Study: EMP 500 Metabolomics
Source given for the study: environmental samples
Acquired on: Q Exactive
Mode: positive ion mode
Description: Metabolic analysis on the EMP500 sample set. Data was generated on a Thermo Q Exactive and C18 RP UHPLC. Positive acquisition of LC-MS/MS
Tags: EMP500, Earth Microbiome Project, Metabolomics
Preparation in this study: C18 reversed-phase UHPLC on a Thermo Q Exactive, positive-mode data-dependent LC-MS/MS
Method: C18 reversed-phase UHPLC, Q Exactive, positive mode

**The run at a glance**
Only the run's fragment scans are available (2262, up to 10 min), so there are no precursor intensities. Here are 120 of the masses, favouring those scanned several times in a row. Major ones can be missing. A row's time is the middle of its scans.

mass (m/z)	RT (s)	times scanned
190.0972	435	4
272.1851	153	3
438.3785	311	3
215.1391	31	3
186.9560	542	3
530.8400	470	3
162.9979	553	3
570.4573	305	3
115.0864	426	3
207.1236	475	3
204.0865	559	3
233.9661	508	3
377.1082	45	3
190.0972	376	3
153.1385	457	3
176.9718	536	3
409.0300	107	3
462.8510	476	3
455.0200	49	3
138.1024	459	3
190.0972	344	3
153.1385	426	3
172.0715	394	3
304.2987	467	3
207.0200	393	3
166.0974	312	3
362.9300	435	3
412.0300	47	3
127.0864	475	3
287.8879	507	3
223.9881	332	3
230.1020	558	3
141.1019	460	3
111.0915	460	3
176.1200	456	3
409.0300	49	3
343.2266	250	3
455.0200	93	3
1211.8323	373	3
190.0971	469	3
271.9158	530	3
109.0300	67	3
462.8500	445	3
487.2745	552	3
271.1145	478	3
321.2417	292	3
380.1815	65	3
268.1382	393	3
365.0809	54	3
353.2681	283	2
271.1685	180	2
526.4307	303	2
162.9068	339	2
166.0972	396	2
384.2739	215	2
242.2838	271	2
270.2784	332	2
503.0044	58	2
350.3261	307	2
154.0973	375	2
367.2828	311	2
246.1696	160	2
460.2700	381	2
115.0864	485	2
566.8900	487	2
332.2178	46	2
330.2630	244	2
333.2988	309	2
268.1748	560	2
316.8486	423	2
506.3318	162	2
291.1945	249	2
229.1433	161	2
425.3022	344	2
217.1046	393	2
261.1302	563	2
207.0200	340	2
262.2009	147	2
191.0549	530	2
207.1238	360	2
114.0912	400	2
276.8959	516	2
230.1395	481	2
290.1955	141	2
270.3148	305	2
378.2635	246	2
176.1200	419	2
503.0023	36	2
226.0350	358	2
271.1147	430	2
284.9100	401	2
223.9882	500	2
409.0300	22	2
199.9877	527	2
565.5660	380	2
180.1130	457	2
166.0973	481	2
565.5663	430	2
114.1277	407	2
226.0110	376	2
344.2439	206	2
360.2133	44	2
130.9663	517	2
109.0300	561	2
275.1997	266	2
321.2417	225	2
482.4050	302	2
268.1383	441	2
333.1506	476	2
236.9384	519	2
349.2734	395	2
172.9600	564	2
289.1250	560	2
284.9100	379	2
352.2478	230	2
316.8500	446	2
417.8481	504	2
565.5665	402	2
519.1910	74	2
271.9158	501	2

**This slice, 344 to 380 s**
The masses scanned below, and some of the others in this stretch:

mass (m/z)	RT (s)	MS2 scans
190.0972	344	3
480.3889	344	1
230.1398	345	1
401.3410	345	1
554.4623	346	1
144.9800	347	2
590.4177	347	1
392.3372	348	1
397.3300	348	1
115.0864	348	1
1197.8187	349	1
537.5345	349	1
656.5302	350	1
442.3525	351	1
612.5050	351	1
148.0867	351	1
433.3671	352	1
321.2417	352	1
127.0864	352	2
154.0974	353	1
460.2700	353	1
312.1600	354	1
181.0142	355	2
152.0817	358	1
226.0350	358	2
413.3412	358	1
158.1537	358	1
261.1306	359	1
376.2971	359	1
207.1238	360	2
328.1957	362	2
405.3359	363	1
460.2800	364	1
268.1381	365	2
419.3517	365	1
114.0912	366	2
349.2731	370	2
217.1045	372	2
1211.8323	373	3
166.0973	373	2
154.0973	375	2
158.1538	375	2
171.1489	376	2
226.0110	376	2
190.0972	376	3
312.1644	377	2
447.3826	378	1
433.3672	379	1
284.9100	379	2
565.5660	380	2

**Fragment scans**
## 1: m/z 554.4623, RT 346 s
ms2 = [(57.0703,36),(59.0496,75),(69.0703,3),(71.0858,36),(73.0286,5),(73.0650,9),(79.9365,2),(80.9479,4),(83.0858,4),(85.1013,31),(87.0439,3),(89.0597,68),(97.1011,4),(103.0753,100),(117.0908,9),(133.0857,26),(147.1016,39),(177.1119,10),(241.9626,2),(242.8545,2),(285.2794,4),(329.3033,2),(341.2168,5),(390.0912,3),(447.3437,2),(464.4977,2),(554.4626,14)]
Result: Ion C29H64NO8+, likely [M+NH4]+ of C29H60O8; structure open. Confidence 0.99. Likely class: Organooxygen compounds.
Chance of each structure for C29H60O8 [M+NH4]+:
  CCCCCCCCCCCCCCOCCOCCOCCOCCOCCOCCOCCOC (in silico), p=0.19
  CCCCCCCCCCCCCCOCC(C)OCCOCCOCCOCCOCCOCCO, p=0.04
  something else, p=0.77
Peak assignments:
  57.0703: C4H9+
  59.0496: C3H7O+
  71.0858: C5H11+
  73.0286: C3H5O2+
  73.0650: C4H9O+
  85.1013: C6H13+
  97.1011: C7H13+
  103.0753: C5H11O2+
  117.0908: C6H13O2+
  147.1016: C7H15O3+
  285.2794: C18H37O2+
  341.2168: C15H33O8+
  554.4626: C29H64NO8+ precursor

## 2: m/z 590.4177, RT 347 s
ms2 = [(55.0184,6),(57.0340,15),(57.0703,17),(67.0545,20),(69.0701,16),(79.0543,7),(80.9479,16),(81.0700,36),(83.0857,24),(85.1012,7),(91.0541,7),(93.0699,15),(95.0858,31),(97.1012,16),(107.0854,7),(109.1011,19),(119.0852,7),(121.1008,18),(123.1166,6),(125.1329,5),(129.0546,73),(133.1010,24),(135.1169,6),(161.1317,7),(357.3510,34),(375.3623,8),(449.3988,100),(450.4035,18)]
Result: Tentative composition C31H61NO7P+. Confidence 0.90. Likely class: Glycerophospholipids.
Peak assignments:
  55.0184: C3H3O+
  57.0340: C3H5O+
  57.0703: C4H9+
  67.0545: C5H7+
  69.0701: C5H9+
  79.0543: C6H7+
  81.0700: C6H9+
  83.0857: C6H11+
  85.1012: C6H13+
  91.0541: C7H7+
  93.0699: C7H9+
  95.0858: C7H11+
  97.1012: C7H13+
  107.0854: C8H11+
  109.1011: C8H13+
  119.0852: C9H11+
  121.1008: C9H13+
  123.1166: C9H15+
  125.1329: C9H17+
  129.0546: C6H9O3+
  133.1010: C10H13+
  135.1169: C10H15+
  161.1317: C12H17+
  357.3510: C26H45+
  375.3623: C26H47O+
  449.3988: C29H53O3+

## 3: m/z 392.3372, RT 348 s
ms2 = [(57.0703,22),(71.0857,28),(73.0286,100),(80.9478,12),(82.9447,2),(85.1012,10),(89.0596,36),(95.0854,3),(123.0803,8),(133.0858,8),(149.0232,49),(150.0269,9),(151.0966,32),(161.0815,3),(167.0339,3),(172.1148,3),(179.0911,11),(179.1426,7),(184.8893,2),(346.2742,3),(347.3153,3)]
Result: Ion C21H46NO5+, likely [M+NH4]+ of C21H42O5; structure open. Confidence 0.78.
Chance of each structure for C21H42O5 [M+NH4]+:
  CCCCCCCCCCCCCCOCCOCCOCCOC=O (in silico), p=0.19
  something else, p=0.81
Peak assignments:
  57.0703: C4H9+
  71.0857: C5H11+
  73.0286: C3H5O2+
  85.1012: C6H13+
  123.0803: C8H11O+
  151.0966: C6H15O4+
  179.0911: C7H15O5+
  179.1426: C12H19O+

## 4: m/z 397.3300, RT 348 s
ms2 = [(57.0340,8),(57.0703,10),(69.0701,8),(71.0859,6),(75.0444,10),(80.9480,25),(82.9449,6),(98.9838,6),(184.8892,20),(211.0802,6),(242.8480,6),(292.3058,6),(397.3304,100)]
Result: Tentative composition C24H45O4+.

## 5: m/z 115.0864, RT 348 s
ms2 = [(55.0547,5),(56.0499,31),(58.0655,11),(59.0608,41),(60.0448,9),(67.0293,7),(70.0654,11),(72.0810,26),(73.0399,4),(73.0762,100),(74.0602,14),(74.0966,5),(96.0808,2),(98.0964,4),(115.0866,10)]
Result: Ion C5H11N2O+, likely [M+H]+ of C5H10N2O; structure open. Confidence 0.89.
Chance of each structure for C5H10N2O [M+H]+:
  N-(1-aminopropylidene)acetamide, CCC(N)=NC(C)=O, p=0.06
  N-ethanimidoyl-N-methylacetamide, CC(=N)N(C)C(C)=O, p=0.05
  something else, p=0.89
Peak assignments:
  55.0547: C4H7+ (loss of CH4N2O)
  56.0499: C3H6N+ (loss of C2H5NO)
  58.0655: C3H8N+ (loss of C2H3NO)
  59.0608: C2H7N2+ (loss of C3H4O)
  60.0448: C2H6NO+ (loss of C3H5N)
  67.0293: C3H3N2+
  70.0654: C4H8N+ (loss of CH3NO)
  72.0810: C4H10N+ (loss of HNCO)
  73.0762: C3H9N2+ (loss of C2H2O)
  74.0602: C3H8NO+ (loss of C2H3N)
  115.0866: C5H11N2O+ precursor

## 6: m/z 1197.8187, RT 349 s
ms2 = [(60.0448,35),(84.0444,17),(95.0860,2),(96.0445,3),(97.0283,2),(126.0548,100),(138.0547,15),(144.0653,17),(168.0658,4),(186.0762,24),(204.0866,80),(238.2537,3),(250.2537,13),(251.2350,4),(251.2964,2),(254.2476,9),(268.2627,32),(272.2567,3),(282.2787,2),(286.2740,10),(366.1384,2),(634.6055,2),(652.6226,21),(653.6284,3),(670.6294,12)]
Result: Small ions: 144.0653 C6H10NO3+, 138.0547 C7H8NO2+, 126.0548 C6H8NO2+, 84.0444 C4H6NO+, 60.0448 C2H6NO+. Possible markers: 84.0444 (glutamate or glutamine fragment).

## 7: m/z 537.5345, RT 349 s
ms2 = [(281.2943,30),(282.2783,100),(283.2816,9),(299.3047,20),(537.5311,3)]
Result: [M+H]+ of C34H68N2O2; a weak lead is N-[2-(hexadecanoylamino)ethyl]hexadecanamide, CCCCCCCCCCCCCCCC(=O)NCCNC(=O)CCCCCCCCCCCCCCC or something close to it. Confidence 0.68. Likely class: Fatty Acyls.
Peak assignments:
  281.2943: C18H37N2+
  282.2783: C18H36NO+
  299.3047: C18H39N2O+
  537.5311: C34H69N2O2+ precursor

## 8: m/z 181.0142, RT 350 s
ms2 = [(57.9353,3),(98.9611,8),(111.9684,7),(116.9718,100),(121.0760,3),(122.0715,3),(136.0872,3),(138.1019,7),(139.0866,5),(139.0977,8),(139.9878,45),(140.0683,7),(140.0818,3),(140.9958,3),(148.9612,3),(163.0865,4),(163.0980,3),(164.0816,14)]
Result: Reads as inorganic or metal-containing ion. This scan alone may not settle the call. Confidence 0.78.

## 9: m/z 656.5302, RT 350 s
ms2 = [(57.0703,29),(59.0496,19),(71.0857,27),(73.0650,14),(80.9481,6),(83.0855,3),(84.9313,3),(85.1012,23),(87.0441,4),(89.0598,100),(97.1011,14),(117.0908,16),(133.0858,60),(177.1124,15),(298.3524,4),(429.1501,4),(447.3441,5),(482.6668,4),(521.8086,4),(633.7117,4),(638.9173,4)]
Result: [M+NH4]+ of C34H70O10; a weak lead is CCCCCCCCCCCCCCCCOCCOCCOCCOCCOCCOCCOCCOCCOCCO or something close to it. Confidence 0.70. Likely class: Organooxygen compounds.
Peak assignments:
  57.0703: C4H9+
  59.0496: C3H7O+
  71.0857: C5H11+
  73.0650: C4H9O+
  85.1012: C6H13+
  87.0441: C4H7O2+
  97.1011: C7H13+
  117.0908: C6H13O2+

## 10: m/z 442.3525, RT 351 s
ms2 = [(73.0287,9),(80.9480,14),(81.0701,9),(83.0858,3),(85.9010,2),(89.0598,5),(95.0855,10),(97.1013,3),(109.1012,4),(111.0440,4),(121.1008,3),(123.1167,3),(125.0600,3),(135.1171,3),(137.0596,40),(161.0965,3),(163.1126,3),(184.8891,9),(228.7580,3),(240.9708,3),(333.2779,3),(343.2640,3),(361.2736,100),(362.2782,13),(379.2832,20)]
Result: Ion C25H48NO5+, likely [M+NH4]+ of C25H44O5; structure open. Confidence 0.95.
Peak assignments:
  73.0287: C3H5O2+
  81.0701: C6H9+
  95.0855: C7H11+
  137.0596: C8H9O2+
  361.2736: C23H37O3+
  379.2832: C23H39O4+

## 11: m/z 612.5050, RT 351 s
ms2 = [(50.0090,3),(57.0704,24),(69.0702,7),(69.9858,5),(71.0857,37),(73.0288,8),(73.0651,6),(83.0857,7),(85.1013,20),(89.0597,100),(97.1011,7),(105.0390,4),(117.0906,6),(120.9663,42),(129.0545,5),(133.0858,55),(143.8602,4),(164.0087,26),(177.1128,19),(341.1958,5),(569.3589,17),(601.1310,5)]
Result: [M+NH4]+ of C32H66O9; a weak lead is CCCCCCCCCCCCCCCCOCCOCCOCCOCCOCCOCCOCCOCCO or something close to it. Confidence 0.66. Likely class: Organooxygen compounds.
Peak assignments:
  57.0704: C4H9+
  69.0702: C5H9+
  71.0857: C5H11+
  73.0288: C3H5O2+
  73.0651: C4H9O+
  83.0857: C6H11+
  85.1013: C6H13+
  97.1011: C7H13+
  117.0906: C6H13O2+
  129.0545: C6H9O3+

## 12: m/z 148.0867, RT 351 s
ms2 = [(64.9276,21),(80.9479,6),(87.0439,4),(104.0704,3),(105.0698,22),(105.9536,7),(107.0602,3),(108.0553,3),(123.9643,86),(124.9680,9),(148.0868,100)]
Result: The ion is C8H10N3+. This scan alone may not settle the call.

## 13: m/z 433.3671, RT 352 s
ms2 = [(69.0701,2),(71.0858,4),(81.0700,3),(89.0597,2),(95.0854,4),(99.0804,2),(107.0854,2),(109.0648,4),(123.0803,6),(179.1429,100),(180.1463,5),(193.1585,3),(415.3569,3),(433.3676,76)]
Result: Tentative composition C28H49O3+. Confidence 0.69.
Peak assignments:
  71.0858: C5H11+
  123.0803: C8H11O+
  179.1429: C12H19O+
  433.3676: C28H49O3+ precursor

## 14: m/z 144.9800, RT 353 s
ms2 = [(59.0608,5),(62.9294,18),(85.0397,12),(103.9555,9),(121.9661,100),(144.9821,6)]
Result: Reads as inorganic or metal-containing ion. This scan alone may not settle the call. Confidence 0.77.

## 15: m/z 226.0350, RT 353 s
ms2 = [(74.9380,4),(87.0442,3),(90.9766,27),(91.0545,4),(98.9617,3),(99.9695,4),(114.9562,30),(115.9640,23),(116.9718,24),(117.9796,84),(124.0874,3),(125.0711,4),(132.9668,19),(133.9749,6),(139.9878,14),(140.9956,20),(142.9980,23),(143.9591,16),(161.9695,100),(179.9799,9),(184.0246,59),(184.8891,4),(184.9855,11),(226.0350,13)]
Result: Reads as inorganic or metal-containing ion. This scan alone may not settle the call. Confidence 0.78.

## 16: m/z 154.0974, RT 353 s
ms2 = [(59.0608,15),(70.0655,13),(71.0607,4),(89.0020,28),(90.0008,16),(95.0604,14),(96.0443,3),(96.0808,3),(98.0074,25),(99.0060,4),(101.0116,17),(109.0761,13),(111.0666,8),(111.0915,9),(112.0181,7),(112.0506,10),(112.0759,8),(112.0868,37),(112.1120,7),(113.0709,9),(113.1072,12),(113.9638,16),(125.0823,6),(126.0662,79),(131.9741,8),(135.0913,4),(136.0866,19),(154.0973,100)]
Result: Ion C7H12N3O+, likely [M+H]+ of C7H11N3O; structure open. Confidence 0.85.
Chance of each structure for C7H11N3O [M+H]+:
  N-Acetylhistamine, CC(=O)NCCc1c[nH]cn1, p=0.24
  something else, p=0.76
Peak assignments:
  59.0608: C2H7N2+ (loss of C5H5NO)
  70.0655: C4H8N+ (loss of C3H4N2O)
  71.0607: C3H7N2+ (loss of C4H5NO)
  95.0604: C5H7N2+ (loss of C2H5NO)
  96.0443: C5H6NO+ (loss of C2H6N2)
  96.0808: C6H10N+ (loss of CH2N2O)
  109.0761: C6H9N2+ (loss of CH3NO)
  111.0915: C6H11N2+ (loss of HNCO)
  112.0506: C4H6N3O+ (loss of C3H6)
  112.0759: C6H10NO+ (loss of CH2N2)
  112.0868: C5H10N3+ (loss of C2H2O)
  113.0709: C5H9N2O+ (loss of C2H3N)
  126.0662: C5H8N3O+ (loss of C2H4)
  136.0866: C7H10N3+ (loss of H2O)
  154.0973: C7H12N3O+ precursor

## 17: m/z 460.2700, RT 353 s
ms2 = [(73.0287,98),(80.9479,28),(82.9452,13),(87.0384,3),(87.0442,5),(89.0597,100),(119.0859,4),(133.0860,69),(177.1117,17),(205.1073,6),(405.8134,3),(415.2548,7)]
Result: Small ions: 133.0860 C6H13O3+, 89.0597 C4H9O2+, 73.0287 C3H5O2+. Possible markers: 133.0860 (polyethylene glycol unit), 89.0597 (polyethylene glycol unit). Tentative formulas, best first: C26H38NO6+, score 0.16.

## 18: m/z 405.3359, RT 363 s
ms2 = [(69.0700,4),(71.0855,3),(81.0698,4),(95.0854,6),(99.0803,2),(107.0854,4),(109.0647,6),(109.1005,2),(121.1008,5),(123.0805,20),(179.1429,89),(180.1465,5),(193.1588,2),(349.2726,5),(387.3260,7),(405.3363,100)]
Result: The ion is C26H45O3+. Confidence 0.96.
Peak assignments:
  69.0700: C5H9+
  81.0698: C6H9+
  95.0854: C7H11+
  107.0854: C8H11+
  109.0647: C7H9O+
  121.1008: C9H13+
  123.0805: C8H11O+
  179.1429: C12H19O+
  349.2726: C22H37O3+ (loss of C4H8)
  387.3260: C26H43O2+ (loss of H2O)
  405.3363: C26H45O3+ precursor

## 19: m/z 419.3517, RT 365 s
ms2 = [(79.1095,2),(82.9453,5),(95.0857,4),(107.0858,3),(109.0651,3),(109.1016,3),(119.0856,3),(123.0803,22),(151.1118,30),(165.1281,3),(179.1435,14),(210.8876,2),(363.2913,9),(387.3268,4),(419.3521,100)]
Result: Tentative composition C27H47O3+. Confidence 0.78.
Peak assignments:
  95.0857: C7H11+
  107.0858: C8H11+
  109.0651: C7H9O+
  109.1016: C8H13+
  119.0856: C9H11+
  123.0803: C8H11O+
  151.1118: C10H15O+
  165.1281: C11H17O+
  179.1435: C12H19O+
  387.3268: C26H43O2+ (loss of CH4O)
  419.3521: C27H47O3+ precursor

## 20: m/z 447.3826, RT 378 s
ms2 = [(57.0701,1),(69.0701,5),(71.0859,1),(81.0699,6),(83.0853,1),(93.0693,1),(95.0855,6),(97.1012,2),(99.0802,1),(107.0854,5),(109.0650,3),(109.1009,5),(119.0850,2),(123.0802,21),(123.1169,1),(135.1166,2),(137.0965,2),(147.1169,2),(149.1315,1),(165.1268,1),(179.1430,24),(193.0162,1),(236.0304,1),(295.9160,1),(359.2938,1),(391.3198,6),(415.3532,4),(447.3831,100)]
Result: The ion is C29H51O3+. Confidence 0.91.
Peak assignments:
  57.0701: C4H9+
  69.0701: C5H9+
  71.0859: C5H11+
  81.0699: C6H9+
  83.0853: C6H11+
  93.0693: C7H9+
  95.0855: C7H11+
  97.1012: C7H13+
  99.0802: C6H11O+
  107.0854: C8H11+
  109.0650: C7H9O+
  109.1009: C8H13+
  119.0850: C9H11+
  123.0802: C8H11O+
  123.1169: C9H15+
  135.1166: C10H15+
  137.0965: C9H13O+
  147.1169: C11H15+
  149.1315: C11H17+
  165.1268: C11H17O+
  179.1430: C12H19O+
  359.2938: C24H39O2+ (loss of C5H12O)
  391.3198: C25H43O3+ (loss of C4H8)
  447.3831: C29H51O3+ precursor

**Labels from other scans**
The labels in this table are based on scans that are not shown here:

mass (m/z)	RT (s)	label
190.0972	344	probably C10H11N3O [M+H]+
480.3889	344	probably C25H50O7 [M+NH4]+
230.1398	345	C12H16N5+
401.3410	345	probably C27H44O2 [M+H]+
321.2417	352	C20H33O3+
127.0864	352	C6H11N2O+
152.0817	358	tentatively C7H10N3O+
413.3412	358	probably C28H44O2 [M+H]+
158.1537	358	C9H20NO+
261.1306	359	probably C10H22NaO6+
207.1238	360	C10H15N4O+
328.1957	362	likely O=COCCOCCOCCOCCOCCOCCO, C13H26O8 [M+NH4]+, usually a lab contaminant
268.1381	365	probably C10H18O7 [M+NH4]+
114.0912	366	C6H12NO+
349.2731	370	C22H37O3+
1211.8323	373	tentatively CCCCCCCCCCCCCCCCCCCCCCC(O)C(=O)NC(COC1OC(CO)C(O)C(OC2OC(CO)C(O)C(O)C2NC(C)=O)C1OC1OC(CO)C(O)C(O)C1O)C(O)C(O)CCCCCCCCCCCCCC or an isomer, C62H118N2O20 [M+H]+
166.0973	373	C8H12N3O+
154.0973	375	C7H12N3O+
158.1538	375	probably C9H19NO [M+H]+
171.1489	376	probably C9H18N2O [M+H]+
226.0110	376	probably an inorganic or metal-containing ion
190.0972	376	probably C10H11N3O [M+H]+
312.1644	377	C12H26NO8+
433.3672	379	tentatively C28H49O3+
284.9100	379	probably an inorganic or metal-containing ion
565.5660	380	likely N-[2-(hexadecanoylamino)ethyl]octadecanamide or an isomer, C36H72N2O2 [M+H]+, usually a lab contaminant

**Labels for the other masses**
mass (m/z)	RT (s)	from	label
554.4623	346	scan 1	probably C29H60O8 [M+NH4]+
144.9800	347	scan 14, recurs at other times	probably an inorganic or metal-containing ion (perhaps background, or a peak's tail)
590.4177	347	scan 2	tentatively C31H61NO7P+
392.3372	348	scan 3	probably C21H42O5 [M+NH4]+
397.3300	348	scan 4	tentatively C24H45O4+
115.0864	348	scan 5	probably C5H10N2O [M+H]+
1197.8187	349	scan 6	unknown
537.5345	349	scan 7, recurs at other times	tentatively N-[2-(hexadecanoylamino)ethyl]hexadecanamide or an isomer, C34H68N2O2 [M+H]+, usually a lab contaminant (perhaps background, or a peak's tail)
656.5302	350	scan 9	tentatively CCCCCCCCCCCCCCCCOCCOCCOCCOCCOCCOCCOCCOCCOCCO or an isomer, C34H70O10 [M+NH4]+, usually a lab contaminant
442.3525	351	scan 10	probably C25H44O5 [M+NH4]+
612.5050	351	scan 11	tentatively CCCCCCCCCCCCCCCCOCCOCCOCCOCCOCCOCCOCCOCCO or an isomer, C32H66O9 [M+NH4]+, usually a lab contaminant
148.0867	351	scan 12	probably C8H10N3+
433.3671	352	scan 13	tentatively C28H49O3+
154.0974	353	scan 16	probably C7H11N3O [M+H]+
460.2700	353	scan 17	unknown
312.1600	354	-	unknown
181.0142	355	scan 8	probably an inorganic or metal-containing ion
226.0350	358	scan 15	probably an inorganic or metal-containing ion
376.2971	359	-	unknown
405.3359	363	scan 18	C26H45O3+
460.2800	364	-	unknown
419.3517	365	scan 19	tentatively C27H47O3+
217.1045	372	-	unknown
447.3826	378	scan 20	C29H51O3+